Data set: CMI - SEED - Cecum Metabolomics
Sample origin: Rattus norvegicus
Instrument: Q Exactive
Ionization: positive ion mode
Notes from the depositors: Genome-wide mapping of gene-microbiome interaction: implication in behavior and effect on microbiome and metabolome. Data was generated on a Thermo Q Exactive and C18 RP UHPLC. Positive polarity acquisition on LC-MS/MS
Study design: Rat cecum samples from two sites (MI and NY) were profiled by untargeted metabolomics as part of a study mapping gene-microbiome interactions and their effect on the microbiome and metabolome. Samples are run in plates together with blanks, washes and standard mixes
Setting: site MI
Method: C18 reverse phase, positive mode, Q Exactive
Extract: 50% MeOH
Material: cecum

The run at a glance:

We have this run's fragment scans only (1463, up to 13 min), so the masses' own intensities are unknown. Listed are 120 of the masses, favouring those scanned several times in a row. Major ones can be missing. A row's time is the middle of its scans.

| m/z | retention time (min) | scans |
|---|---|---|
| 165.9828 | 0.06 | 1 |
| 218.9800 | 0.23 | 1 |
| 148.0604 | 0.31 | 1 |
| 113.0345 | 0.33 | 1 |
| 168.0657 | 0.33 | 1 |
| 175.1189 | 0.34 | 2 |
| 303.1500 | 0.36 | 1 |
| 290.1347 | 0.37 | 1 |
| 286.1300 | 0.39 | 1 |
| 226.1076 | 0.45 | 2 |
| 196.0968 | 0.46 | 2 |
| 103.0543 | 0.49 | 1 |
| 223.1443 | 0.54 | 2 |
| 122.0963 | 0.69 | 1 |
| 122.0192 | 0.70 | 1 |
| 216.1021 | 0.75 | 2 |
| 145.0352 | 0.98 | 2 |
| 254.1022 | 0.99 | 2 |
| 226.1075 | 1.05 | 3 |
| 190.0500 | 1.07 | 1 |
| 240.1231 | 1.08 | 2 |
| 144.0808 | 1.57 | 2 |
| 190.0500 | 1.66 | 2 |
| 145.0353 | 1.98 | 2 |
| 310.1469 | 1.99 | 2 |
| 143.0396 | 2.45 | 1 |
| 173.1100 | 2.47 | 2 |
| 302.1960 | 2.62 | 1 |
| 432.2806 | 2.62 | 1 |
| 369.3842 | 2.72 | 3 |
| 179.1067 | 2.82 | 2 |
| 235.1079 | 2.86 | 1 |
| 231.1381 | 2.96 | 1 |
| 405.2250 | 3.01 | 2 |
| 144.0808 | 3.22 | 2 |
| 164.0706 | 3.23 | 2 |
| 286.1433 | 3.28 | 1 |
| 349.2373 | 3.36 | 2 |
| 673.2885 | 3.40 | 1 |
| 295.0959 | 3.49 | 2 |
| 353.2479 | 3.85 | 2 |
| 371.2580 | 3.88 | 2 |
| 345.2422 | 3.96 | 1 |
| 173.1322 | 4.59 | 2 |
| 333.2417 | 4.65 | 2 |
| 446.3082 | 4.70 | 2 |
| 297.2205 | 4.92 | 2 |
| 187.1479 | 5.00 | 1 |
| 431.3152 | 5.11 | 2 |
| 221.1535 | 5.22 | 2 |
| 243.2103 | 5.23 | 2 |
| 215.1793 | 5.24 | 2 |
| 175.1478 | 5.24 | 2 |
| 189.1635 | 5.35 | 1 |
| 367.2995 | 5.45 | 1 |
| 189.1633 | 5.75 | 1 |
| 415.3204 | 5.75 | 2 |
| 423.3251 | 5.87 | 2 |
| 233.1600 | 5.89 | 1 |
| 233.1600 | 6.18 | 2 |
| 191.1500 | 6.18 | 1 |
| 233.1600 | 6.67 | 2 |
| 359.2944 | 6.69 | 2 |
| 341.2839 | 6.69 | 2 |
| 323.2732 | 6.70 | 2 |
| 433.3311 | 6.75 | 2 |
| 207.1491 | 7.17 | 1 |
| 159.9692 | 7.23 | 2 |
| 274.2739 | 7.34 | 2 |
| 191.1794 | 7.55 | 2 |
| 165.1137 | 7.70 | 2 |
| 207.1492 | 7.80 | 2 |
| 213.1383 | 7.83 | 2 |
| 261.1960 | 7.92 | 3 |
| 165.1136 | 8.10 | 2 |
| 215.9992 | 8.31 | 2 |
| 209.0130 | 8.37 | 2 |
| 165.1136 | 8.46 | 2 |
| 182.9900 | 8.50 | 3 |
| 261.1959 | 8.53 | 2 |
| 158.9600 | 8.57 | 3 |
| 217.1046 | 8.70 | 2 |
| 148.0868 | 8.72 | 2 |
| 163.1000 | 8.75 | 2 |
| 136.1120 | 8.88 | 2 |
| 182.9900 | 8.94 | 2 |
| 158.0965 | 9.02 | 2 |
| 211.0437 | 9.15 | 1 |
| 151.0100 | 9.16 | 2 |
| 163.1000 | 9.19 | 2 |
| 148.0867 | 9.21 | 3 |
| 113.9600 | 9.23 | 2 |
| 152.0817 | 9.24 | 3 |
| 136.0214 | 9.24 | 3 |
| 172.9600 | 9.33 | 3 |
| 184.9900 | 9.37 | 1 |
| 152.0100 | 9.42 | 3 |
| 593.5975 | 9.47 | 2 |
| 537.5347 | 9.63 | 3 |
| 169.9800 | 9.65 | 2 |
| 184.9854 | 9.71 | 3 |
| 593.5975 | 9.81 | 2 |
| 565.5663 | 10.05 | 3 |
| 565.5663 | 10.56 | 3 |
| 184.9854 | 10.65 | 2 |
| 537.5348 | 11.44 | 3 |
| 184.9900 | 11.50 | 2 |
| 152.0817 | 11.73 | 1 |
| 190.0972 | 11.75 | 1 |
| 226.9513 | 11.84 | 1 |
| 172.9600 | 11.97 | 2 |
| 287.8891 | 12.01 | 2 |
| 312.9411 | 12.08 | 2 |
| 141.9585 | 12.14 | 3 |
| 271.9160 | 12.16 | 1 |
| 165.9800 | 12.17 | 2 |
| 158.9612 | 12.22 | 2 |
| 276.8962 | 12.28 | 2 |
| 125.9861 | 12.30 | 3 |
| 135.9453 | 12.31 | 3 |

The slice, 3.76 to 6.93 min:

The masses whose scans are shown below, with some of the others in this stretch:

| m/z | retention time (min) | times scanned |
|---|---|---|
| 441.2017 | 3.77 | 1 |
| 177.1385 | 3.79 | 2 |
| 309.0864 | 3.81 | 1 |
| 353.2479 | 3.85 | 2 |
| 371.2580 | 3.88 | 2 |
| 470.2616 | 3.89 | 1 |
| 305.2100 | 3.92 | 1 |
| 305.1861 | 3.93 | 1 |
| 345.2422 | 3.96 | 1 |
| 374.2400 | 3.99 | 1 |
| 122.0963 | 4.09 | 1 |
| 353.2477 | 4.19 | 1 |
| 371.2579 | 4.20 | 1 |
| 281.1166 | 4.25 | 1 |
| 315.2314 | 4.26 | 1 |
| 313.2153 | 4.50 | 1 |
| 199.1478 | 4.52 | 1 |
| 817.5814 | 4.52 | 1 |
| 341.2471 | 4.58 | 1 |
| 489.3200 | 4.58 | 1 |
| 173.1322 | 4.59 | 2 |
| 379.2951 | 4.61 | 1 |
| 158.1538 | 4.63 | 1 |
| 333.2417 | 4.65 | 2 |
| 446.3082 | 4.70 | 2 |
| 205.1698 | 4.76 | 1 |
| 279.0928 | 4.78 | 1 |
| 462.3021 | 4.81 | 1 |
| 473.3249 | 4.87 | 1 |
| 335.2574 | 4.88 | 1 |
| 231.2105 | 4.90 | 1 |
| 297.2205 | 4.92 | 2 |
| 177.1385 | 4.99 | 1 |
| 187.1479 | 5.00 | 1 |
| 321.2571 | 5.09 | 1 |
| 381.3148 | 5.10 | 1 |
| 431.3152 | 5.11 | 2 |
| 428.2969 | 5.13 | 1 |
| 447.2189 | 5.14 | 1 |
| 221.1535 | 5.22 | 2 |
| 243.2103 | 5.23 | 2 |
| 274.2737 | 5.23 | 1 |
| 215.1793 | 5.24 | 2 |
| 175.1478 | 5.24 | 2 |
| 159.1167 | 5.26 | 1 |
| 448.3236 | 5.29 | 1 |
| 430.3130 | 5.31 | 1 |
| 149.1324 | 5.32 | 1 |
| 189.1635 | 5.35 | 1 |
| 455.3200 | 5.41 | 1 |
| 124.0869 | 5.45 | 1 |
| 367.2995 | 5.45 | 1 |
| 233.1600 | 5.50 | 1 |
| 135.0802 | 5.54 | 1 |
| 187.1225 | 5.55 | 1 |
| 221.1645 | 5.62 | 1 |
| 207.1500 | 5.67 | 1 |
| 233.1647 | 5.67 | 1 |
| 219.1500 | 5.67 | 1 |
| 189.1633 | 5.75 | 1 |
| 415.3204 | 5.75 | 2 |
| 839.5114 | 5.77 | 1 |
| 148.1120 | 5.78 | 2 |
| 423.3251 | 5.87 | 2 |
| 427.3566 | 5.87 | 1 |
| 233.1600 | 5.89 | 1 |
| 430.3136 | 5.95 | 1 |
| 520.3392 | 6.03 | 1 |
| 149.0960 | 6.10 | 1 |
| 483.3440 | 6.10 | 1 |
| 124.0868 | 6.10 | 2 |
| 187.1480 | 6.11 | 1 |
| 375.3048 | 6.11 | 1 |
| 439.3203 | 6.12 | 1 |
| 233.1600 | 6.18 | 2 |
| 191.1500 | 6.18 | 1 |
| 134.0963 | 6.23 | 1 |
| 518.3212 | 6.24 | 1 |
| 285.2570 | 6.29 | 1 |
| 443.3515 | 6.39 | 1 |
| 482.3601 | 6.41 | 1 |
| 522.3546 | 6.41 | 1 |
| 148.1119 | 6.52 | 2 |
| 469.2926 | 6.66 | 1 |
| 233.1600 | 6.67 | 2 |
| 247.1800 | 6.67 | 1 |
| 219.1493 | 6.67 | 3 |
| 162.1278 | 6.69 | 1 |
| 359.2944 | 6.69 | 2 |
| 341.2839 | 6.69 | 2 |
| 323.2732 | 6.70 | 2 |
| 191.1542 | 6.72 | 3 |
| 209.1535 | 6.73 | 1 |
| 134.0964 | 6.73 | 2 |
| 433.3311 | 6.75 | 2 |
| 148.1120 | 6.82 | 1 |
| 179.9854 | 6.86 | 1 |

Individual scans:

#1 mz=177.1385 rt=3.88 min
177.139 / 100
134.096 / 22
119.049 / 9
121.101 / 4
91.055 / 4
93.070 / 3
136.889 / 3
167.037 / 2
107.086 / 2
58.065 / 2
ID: Likely formula C11H16N2 ([M+H]+, ion C11H17N2+).
Annotated peaks:
m/z 58.065 C3H8N+
m/z 91.055 C7H7+ (C4H10N2 lost)
m/z 93.070 C7H9+ (C4H8N2 lost)
m/z 107.086 C8H11+ (C3H6N2 lost)
m/z 121.101 C9H13+ (C2H4N2 lost)
m/z 134.096 C9H12N+ (C2H5N lost)
m/z 177.139 C11H17N2+ precursor
Chance of each structure for C11H16N2 [M+H]+:
1-(3-Methylphenyl)piperazine, Cc1cccc(N2CCNCC2)c1 9%
Ortho-Methylphenylpiperazine, Cc1ccccc1N1CCNCC1 4%
none of these 87%

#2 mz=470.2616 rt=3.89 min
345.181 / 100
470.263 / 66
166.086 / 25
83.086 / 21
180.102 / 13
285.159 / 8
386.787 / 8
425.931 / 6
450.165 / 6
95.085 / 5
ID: Fragments with one fitting formula: 95.085 C7H11+, 83.086 C6H11+.

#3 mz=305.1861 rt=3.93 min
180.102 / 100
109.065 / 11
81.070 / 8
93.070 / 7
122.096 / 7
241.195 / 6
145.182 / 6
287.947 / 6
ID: Ion formula probably C17H25N2O3+.
Annotated peaks:
m/z 81.070 C6H9+
m/z 93.070 C7H9+
m/z 109.065 C7H9O+
m/z 122.096 C8H12N+
m/z 180.102 C10H14NO2+

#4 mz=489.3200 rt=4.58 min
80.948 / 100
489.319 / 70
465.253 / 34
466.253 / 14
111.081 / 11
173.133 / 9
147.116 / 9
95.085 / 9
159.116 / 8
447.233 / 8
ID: Ion formula probably C27H46NaO6+. This scan alone may not settle the call. Some main peaks are unassigned, so the spectrum may be mixed.

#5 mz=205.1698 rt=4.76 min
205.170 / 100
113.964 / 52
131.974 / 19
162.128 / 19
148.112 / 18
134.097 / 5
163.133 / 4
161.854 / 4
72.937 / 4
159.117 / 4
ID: Likely formula C13H20N2 ([M+H]+, ion C13H21N2+).

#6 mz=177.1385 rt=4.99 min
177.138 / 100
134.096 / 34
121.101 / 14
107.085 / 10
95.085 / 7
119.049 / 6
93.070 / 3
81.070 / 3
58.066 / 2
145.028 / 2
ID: Likely formula C11H16N2 ([M+H]+, ion C11H17N2+).
Annotated peaks:
m/z 58.066 C3H8N+
m/z 81.070 C6H9+ (C5H8N2 lost)
m/z 93.070 C7H9+ (C4H8N2 lost)
m/z 95.085 C7H11+ (C4H6N2 lost)
m/z 107.085 C8H11+ (C3H6N2 lost)
m/z 121.101 C9H13+ (C2H4N2 lost)
m/z 134.096 C9H12N+ (C2H5N lost)
m/z 177.138 C11H17N2+ precursor
Chance of each structure for C11H16N2 [M+H]+:
1-(3-Methylphenyl)piperazine, Cc1cccc(N2CCNCC2)c1 10%
1-(4-methylphenyl)piperazine, Cc1ccc(N2CCNCC2)cc1 6%
Ortho-Methylphenylpiperazine, Cc1ccccc1N1CCNCC1 4%
none of these 80%

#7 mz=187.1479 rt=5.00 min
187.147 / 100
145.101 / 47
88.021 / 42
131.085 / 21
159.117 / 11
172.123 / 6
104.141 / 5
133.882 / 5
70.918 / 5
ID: The ion is C14H19+. This scan alone may not settle the call.
Annotated peaks:
m/z 131.085 C10H11+ (C4H8 lost)
m/z 145.101 C11H13+ (C3H6 lost)
m/z 159.117 C12H15+ (C2H4 lost)
m/z 187.147 C14H19+ precursor

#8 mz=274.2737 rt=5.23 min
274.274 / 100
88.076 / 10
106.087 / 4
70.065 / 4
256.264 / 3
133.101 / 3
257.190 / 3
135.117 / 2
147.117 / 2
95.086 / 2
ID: The ion is C16H36NO2+.
Annotated peaks:
m/z 95.086 C7H11+
m/z 135.117 C10H15+
m/z 256.264 C16H34NO+ (H2O lost)
m/z 274.274 C16H36NO2+ precursor

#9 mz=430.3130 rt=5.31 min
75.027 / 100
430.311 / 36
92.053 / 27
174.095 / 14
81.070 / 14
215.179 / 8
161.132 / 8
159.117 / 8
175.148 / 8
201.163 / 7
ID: Ion formula probably C27H44NOS+. Possibly formed in the source.
Annotated peaks:
m/z 75.027 C3H7S+
m/z 81.070 C6H9+
m/z 92.053 C3H10NS+
m/z 159.117 C12H15+
m/z 161.132 C12H17+
m/z 174.095 C8H16NOS+
m/z 175.148 C13H19+
m/z 201.163 C15H21+
m/z 215.179 C16H23+
m/z 430.311 C27H44NOS+ precursor

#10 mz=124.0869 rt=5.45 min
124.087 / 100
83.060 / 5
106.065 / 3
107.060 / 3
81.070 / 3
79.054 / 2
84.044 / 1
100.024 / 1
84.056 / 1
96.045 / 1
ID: The ion is C6H10N3+.

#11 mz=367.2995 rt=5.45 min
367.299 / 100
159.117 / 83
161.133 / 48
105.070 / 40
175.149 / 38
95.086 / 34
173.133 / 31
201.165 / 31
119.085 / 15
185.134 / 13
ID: The ion is C26H39O+.
Annotated peaks:
m/z 95.086 C7H11+
m/z 105.070 C8H9+
m/z 119.085 C9H11+
m/z 159.117 C12H15+
m/z 161.133 C12H17+
m/z 173.133 C13H17+
m/z 175.149 C13H19+
m/z 201.165 C15H21+
m/z 367.299 C26H39O+ precursor

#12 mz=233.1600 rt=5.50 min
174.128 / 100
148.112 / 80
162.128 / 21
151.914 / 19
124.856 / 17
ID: Unknown.

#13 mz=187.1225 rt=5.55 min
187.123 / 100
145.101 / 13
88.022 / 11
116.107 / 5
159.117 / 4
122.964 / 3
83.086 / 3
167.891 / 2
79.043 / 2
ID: The ion is C12H15N2+. This scan alone may not settle the call.

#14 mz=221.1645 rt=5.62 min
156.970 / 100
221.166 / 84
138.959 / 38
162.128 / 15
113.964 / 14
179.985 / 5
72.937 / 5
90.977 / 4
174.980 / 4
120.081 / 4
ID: Likely inorganic or metal-containing ion.

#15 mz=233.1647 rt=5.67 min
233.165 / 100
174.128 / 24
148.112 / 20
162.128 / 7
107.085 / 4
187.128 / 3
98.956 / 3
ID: Likely formula C14H20N2O ([M+H]+, ion C14H21N2O+).
Annotated peaks:
m/z 107.085 C8H11+
m/z 148.112 C10H14N+ (C4H7NO lost)
m/z 162.128 C11H16N+ (C3H5NO lost)
m/z 174.128 C12H16N+ (C2H5NO lost)
m/z 233.165 C14H21N2O+ precursor

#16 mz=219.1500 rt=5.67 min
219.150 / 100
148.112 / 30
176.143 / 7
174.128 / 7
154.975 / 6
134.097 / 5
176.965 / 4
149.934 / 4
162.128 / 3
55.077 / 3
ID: Likely formula C13H18N2O ([M+H]+, ion C13H19N2O+).
Annotated peaks:
m/z 134.097 C9H12N+ (C4H7NO lost)
m/z 148.112 C10H14N+ (C3H5NO lost)
m/z 162.128 C11H16N+ (C2H3NO lost)
m/z 174.128 C12H16N+ (CH3NO lost)
m/z 176.143 C12H18N+ (HNCO lost)
m/z 219.150 C13H19N2O+ precursor

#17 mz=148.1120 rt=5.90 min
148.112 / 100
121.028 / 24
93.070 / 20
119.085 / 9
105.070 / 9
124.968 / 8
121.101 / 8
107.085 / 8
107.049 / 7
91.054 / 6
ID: The ion is C10H14N+.
Annotated peaks:
m/z 91.054 C7H7+ (C3H7N lost)
m/z 93.070 C7H9+ (C3H5N lost)
m/z 105.070 C8H9+ (C2H5N lost)
m/z 107.085 C8H11+ (C2H3N lost)
m/z 119.085 C9H11+ (CH3N lost)
m/z 121.101 C9H13+ (HCN lost)
m/z 148.112 C10H14N+ precursor

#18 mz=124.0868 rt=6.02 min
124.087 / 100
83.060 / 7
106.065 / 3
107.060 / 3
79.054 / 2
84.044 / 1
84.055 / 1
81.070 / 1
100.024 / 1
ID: The ion is C6H10N3+. This scan alone may not settle the call.
Annotated peaks:
m/z 83.060 C4H7N2+ (C2H3N lost)
m/z 84.055 C3H6N3+ (C3H4 lost)
m/z 107.060 C6H7N2+ (NH3 lost)
m/z 124.087 C6H10N3+ precursor

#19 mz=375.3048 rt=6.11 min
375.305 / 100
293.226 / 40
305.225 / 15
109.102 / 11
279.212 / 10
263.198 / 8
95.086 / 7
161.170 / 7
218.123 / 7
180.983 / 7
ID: Ion formula probably C28H39+. This ion alone may not settle the call.
Annotated peaks:
m/z 95.086 C7H11+
m/z 109.102 C8H13+
m/z 293.226 C22H29+ (C6H10 lost)
m/z 305.225 C23H29+ (C5H10 lost)
m/z 375.305 C28H39+ precursor

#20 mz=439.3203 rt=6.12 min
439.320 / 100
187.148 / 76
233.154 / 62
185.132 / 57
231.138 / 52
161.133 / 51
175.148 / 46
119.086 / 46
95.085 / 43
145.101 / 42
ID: Level 3: related to the [M+H]+ ion of 3-Hydroxy-11-ursen-28,13-olide, CC1CCC23CCC4(C)C5(C)CCC6C(C)(C)C(O)CCC6(C)C5C=CC4(OC2=O)C3C1C, with -CH4 (-16.0313 Da). Likely C29H42O3, observed as [M+H]+. Treat the relationship as a lead only.
Annotated peaks:
m/z 95.085 C7H11+
m/z 119.086 C9H11+
m/z 145.101 C11H13+
m/z 161.133 C12H17+
m/z 175.148 C13H19+
m/z 185.132 C14H17+
m/z 187.148 C14H19+
m/z 231.138 C15H19O2+
m/z 439.320 C29H43O3+ precursor

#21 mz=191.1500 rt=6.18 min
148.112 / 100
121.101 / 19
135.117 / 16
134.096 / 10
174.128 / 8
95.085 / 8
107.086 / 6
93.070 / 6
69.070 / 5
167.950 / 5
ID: Fragments with one fitting formula: 95.085 C7H11+.

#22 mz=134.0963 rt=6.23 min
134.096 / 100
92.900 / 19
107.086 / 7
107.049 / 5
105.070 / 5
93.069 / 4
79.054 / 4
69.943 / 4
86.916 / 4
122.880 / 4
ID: The ion is C9H12N+.

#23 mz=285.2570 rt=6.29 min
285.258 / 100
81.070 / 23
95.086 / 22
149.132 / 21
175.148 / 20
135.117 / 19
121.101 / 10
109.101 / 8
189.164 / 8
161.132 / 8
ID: The ion is C21H33+. Class: Steroids and steroid derivatives.
Annotated peaks:
m/z 81.070 C6H9+
m/z 95.086 C7H11+
m/z 109.101 C8H13+
m/z 121.101 C9H13+
m/z 135.117 C10H15+
m/z 149.132 C11H17+
m/z 161.132 C12H17+
m/z 175.148 C13H19+
m/z 189.164 C14H21+ (C7H12 lost)
m/z 285.258 C21H33+ precursor
Chance of each structure:
pregnanediol, CC(O)C1CCC2C3CCC4CC(O)CCC4(C)C3CCC12C as [M+H-2H2O]+ 45%
5alpha-pregnene-3beta-ol, C=CC1CCC2C3CCC4CC(O)CCC4(C)C3CCC12C as [M+H-H2O]+ 4%
none of these 51%

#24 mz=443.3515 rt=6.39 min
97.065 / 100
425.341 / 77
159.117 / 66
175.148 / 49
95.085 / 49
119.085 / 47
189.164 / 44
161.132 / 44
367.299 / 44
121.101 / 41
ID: Level 3: related to the [M+H]+ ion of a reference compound, C=C(C)C1CCC2(C(=O)O)CCC3(C)C(CCC4C5(C)CCC(=O)C(C)(C)C5C(O)CC43C)C12, with -CO (-27.9949 Da). Likely C29H46O3, observed as [M+H]+. The link is tentative.
Annotated peaks:
m/z 95.085 C7H11+
m/z 119.085 C9H11+
m/z 121.101 C9H13+
m/z 159.117 C12H15+
m/z 161.132 C12H17+
m/z 175.148 C13H19+
m/z 189.164 C14H21+
m/z 425.341 C29H45O2+ (H2O lost)

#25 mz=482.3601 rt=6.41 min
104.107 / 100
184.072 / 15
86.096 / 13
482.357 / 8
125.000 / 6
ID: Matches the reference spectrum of LPC O-16:0: C24H52NO6P, ion [M+H]+.
Annotated peaks:
m/z 86.096 C5H12N+
m/z 104.107 C5H14NO+
m/z 125.000 C2H6O4P+
m/z 184.072 C5H15NO4P+
m/z 482.357 C24H53NO6P+ precursor

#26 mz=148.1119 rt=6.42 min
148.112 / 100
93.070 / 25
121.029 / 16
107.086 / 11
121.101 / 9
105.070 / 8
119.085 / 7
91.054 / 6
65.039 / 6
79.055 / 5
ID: The ion is C10H14N+.
Annotated peaks:
m/z 65.039 C5H5+ (C5H9N lost)
m/z 79.055 C6H7+ (C4H7N lost)
m/z 91.054 C7H7+ (C3H7N lost)
m/z 93.070 C7H9+ (C3H5N lost)
m/z 105.070 C8H9+ (C2H5N lost)
m/z 107.086 C8H11+ (C2H3N lost)
m/z 119.085 C9H11+ (CH3N lost)
m/z 121.101 C9H13+ (HCN lost)
m/z 148.112 C10H14N+ precursor

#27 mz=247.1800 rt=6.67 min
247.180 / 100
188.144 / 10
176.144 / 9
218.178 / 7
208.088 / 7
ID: Likely formula C15H22N2O ([M+H]+, ion C15H23N2O+).
Annotated peaks:
m/z 176.144 C12H18N+ (C3H5NO lost)
m/z 188.144 C13H18N+ (C2H5NO lost)
m/z 218.178 C14H22N2+•
m/z 247.180 C15H23N2O+ precursor

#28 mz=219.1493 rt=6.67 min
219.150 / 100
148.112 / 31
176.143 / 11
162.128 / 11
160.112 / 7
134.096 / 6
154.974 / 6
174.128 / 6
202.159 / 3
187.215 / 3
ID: Likely formula C13H18N2O ([M+H]+, ion C13H19N2O+).
Annotated peaks:
m/z 134.096 C9H12N+ (C4H7NO lost)
m/z 148.112 C10H14N+ (C3H5NO lost)
m/z 160.112 C11H14N+ (C2H5NO lost)
m/z 162.128 C11H16N+ (C2H3NO lost)
m/z 174.128 C12H16N+ (CH3NO lost)
m/z 176.143 C12H18N+ (HNCO lost)
m/z 219.150 C13H19N2O+ precursor

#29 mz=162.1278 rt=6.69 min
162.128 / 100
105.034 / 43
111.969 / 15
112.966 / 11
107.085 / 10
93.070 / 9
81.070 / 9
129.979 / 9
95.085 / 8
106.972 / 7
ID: Ion formula probably C11H16N+. This ion alone may not settle the call.

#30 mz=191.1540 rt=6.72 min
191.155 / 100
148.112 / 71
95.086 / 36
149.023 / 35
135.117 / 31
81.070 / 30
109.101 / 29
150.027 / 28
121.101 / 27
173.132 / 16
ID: Likely formula C12H18N2 ([M+H]+, ion C12H19N2+).
Annotated peaks:
m/z 81.070 C6H9+
m/z 95.086 C7H11+ (C5H8N2 lost)
m/z 109.101 C8H13+ (C4H6N2 lost)
m/z 121.101 C9H13+ (C3H6N2 lost)
m/z 135.117 C10H15+ (C2H4N2 lost)
m/z 148.112 C10H14N+ (C2H5N lost)
m/z 191.155 C12H19N2+ precursor

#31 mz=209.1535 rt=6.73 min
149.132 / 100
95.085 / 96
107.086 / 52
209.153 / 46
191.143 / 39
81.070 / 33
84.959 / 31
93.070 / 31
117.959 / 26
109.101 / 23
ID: The ion is C13H21O2+.
Annotated peaks:
m/z 81.070 C6H9+
m/z 93.070 C7H9+
m/z 95.085 C7H11+
m/z 107.086 C8H11+
m/z 109.101 C8H13+
m/z 149.132 C11H17+ (C2H4O2 lost)
m/z 191.143 C13H19O+ (H2O lost)
m/z 209.153 C13H21O2+ precursor

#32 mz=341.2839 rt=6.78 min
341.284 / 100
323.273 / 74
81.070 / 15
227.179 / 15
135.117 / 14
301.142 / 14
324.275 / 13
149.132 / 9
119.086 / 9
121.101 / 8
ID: The ion is C24H37O+.
Annotated peaks:
m/z 81.070 C6H9+
m/z 119.086 C9H11+
m/z 121.101 C9H13+
m/z 135.117 C10H15+
m/z 149.132 C11H17+
m/z 227.179 C17H23+
m/z 323.273 C24H35+ (H2O lost)
m/z 341.284 C24H37O+ precursor

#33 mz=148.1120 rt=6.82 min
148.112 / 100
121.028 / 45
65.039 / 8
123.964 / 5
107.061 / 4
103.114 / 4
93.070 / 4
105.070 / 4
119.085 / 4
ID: Ion formula probably C10H14N+.

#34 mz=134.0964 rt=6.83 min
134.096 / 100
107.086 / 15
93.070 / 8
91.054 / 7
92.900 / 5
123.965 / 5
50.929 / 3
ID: The ion is C9H12N+.
Annotated peaks:
m/z 91.054 C7H7+ (C2H5N lost)
m/z 93.070 C7H9+ (C2H3N lost)
m/z 107.086 C8H11+ (HCN lost)
m/z 134.096 C9H12N+ precursor

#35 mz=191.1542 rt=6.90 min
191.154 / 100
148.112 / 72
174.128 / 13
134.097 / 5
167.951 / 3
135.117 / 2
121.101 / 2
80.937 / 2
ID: Likely formula C12H18N2 ([M+H]+, ion C12H19N2+).
Annotated peaks:
m/z 134.097 C9H12N+ (C3H7N lost)
m/z 148.112 C10H14N+ (C2H5N lost)
m/z 174.128 C12H16N+ (NH3 lost)
m/z 191.154 C12H19N2+ precursor

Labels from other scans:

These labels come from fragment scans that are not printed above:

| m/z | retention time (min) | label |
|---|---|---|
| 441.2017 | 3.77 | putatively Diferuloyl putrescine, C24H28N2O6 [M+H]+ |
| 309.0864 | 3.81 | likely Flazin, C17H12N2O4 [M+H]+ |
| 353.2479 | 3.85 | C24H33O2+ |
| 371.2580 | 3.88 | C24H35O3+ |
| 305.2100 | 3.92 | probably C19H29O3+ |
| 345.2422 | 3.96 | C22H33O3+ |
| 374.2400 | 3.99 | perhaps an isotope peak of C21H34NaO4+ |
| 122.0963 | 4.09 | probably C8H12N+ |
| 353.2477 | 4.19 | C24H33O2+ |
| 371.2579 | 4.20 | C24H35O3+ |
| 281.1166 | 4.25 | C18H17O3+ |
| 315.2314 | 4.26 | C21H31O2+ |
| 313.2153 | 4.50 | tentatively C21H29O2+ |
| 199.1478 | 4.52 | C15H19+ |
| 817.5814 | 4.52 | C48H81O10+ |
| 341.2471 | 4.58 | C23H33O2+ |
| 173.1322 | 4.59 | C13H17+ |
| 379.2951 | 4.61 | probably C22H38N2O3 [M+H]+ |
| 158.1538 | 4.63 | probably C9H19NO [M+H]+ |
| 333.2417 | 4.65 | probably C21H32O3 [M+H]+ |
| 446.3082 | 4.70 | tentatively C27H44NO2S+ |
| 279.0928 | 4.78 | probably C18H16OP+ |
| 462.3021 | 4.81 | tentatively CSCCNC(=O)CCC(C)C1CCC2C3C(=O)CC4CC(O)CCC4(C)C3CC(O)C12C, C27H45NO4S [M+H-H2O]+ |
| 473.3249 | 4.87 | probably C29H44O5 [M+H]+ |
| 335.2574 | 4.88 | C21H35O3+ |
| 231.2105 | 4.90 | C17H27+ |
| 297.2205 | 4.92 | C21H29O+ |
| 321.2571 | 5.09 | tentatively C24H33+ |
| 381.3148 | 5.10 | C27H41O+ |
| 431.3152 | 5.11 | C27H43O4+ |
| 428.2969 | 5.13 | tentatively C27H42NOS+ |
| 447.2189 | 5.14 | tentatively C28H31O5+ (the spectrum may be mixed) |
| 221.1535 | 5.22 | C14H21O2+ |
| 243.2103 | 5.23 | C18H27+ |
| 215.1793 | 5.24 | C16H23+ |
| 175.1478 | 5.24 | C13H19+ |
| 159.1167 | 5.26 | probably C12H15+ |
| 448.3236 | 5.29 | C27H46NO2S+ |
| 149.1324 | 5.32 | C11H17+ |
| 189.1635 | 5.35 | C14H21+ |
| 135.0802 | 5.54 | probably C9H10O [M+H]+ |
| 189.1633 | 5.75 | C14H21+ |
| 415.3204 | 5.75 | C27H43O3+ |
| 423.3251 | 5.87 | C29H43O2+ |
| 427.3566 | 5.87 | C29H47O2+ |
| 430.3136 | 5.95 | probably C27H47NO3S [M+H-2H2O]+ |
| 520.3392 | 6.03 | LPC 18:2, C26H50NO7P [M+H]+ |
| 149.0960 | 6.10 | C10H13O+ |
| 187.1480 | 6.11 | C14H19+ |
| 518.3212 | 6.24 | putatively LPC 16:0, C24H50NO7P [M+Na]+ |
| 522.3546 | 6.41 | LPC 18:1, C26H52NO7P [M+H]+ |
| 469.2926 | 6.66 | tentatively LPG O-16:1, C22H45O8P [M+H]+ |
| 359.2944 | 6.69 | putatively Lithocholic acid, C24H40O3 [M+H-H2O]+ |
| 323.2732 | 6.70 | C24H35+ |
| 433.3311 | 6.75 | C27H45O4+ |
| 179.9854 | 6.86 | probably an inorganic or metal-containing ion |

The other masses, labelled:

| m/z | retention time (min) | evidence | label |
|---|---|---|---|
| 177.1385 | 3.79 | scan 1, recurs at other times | probably C11H16N2 [M+H]+ (perhaps background, or a peak's tail) |
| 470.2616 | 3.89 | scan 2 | unknown |
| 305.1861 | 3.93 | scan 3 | tentatively C17H25N2O3+ |
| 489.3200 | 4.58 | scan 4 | tentatively C27H46NaO6+ (the spectrum may be mixed) |
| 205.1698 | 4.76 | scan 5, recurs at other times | probably C13H20N2 [M+H]+ (perhaps background, or a peak's tail) |
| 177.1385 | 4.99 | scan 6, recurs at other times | probably C11H16N2 [M+H]+ (perhaps background, or a peak's tail) |
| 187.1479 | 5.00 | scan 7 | probably C14H19+ |
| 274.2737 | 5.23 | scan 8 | C16H36NO2+ |
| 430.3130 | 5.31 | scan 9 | tentatively C27H44NOS+ |
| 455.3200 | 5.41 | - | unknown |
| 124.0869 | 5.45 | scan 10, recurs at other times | probably C6H10N3+ (perhaps background, or a peak's tail) |
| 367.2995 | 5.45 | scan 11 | C26H39O+ |
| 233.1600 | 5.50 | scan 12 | unknown |
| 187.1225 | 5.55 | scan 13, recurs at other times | probably C12H15N2+ (perhaps background, or a peak's tail) |
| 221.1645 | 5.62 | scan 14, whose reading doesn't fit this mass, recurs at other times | unknown (perhaps background, or a peak's tail) |
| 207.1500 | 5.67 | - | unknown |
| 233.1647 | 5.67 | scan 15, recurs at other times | probably C14H20N2O [M+H]+ (perhaps background, or a peak's tail) |
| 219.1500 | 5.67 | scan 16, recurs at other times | probably C13H18N2O [M+H]+ (perhaps background, or a peak's tail) |
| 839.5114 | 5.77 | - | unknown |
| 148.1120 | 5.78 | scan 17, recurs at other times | C10H14N+ (perhaps background, or a peak's tail) |
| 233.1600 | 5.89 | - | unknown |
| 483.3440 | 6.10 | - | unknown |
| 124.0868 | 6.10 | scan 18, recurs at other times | probably C6H10N3+ (perhaps background, or a peak's tail) |
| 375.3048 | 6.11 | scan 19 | tentatively C28H39+ |
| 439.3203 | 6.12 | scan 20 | probably C29H42O3 [M+H]+ |
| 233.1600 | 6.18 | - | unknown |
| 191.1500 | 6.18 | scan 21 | unknown |
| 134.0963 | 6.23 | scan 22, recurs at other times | probably C9H12N+ (perhaps background, or a peak's tail) |
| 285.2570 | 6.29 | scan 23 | C21H33+ |
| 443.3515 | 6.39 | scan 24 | probably C29H46O3 [M+H]+ |
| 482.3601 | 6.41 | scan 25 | putatively LPC O-16:0, C24H52NO6P [M+H]+ |
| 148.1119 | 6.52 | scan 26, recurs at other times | C10H14N+ (perhaps background, or a peak's tail) |
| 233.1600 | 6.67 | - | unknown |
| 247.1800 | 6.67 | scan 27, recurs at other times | probably C15H22N2O [M+H]+ (perhaps background, or a peak's tail) |
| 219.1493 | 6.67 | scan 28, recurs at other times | probably C13H18N2O [M+H]+ (perhaps background, or a peak's tail) |
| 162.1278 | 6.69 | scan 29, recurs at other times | tentatively C11H16N+ (perhaps background, or a peak's tail) |
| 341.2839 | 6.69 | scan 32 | C24H37O+ |
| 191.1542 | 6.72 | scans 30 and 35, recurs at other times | probably C12H18N2 [M+H]+ (perhaps background, or a peak's tail) |
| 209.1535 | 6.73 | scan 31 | C13H21O2+ |
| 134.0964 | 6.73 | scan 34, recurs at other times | C9H12N+ (perhaps background, or a peak's tail) |
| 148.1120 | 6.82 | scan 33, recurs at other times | tentatively C10H14N+ (perhaps background, or a peak's tail) |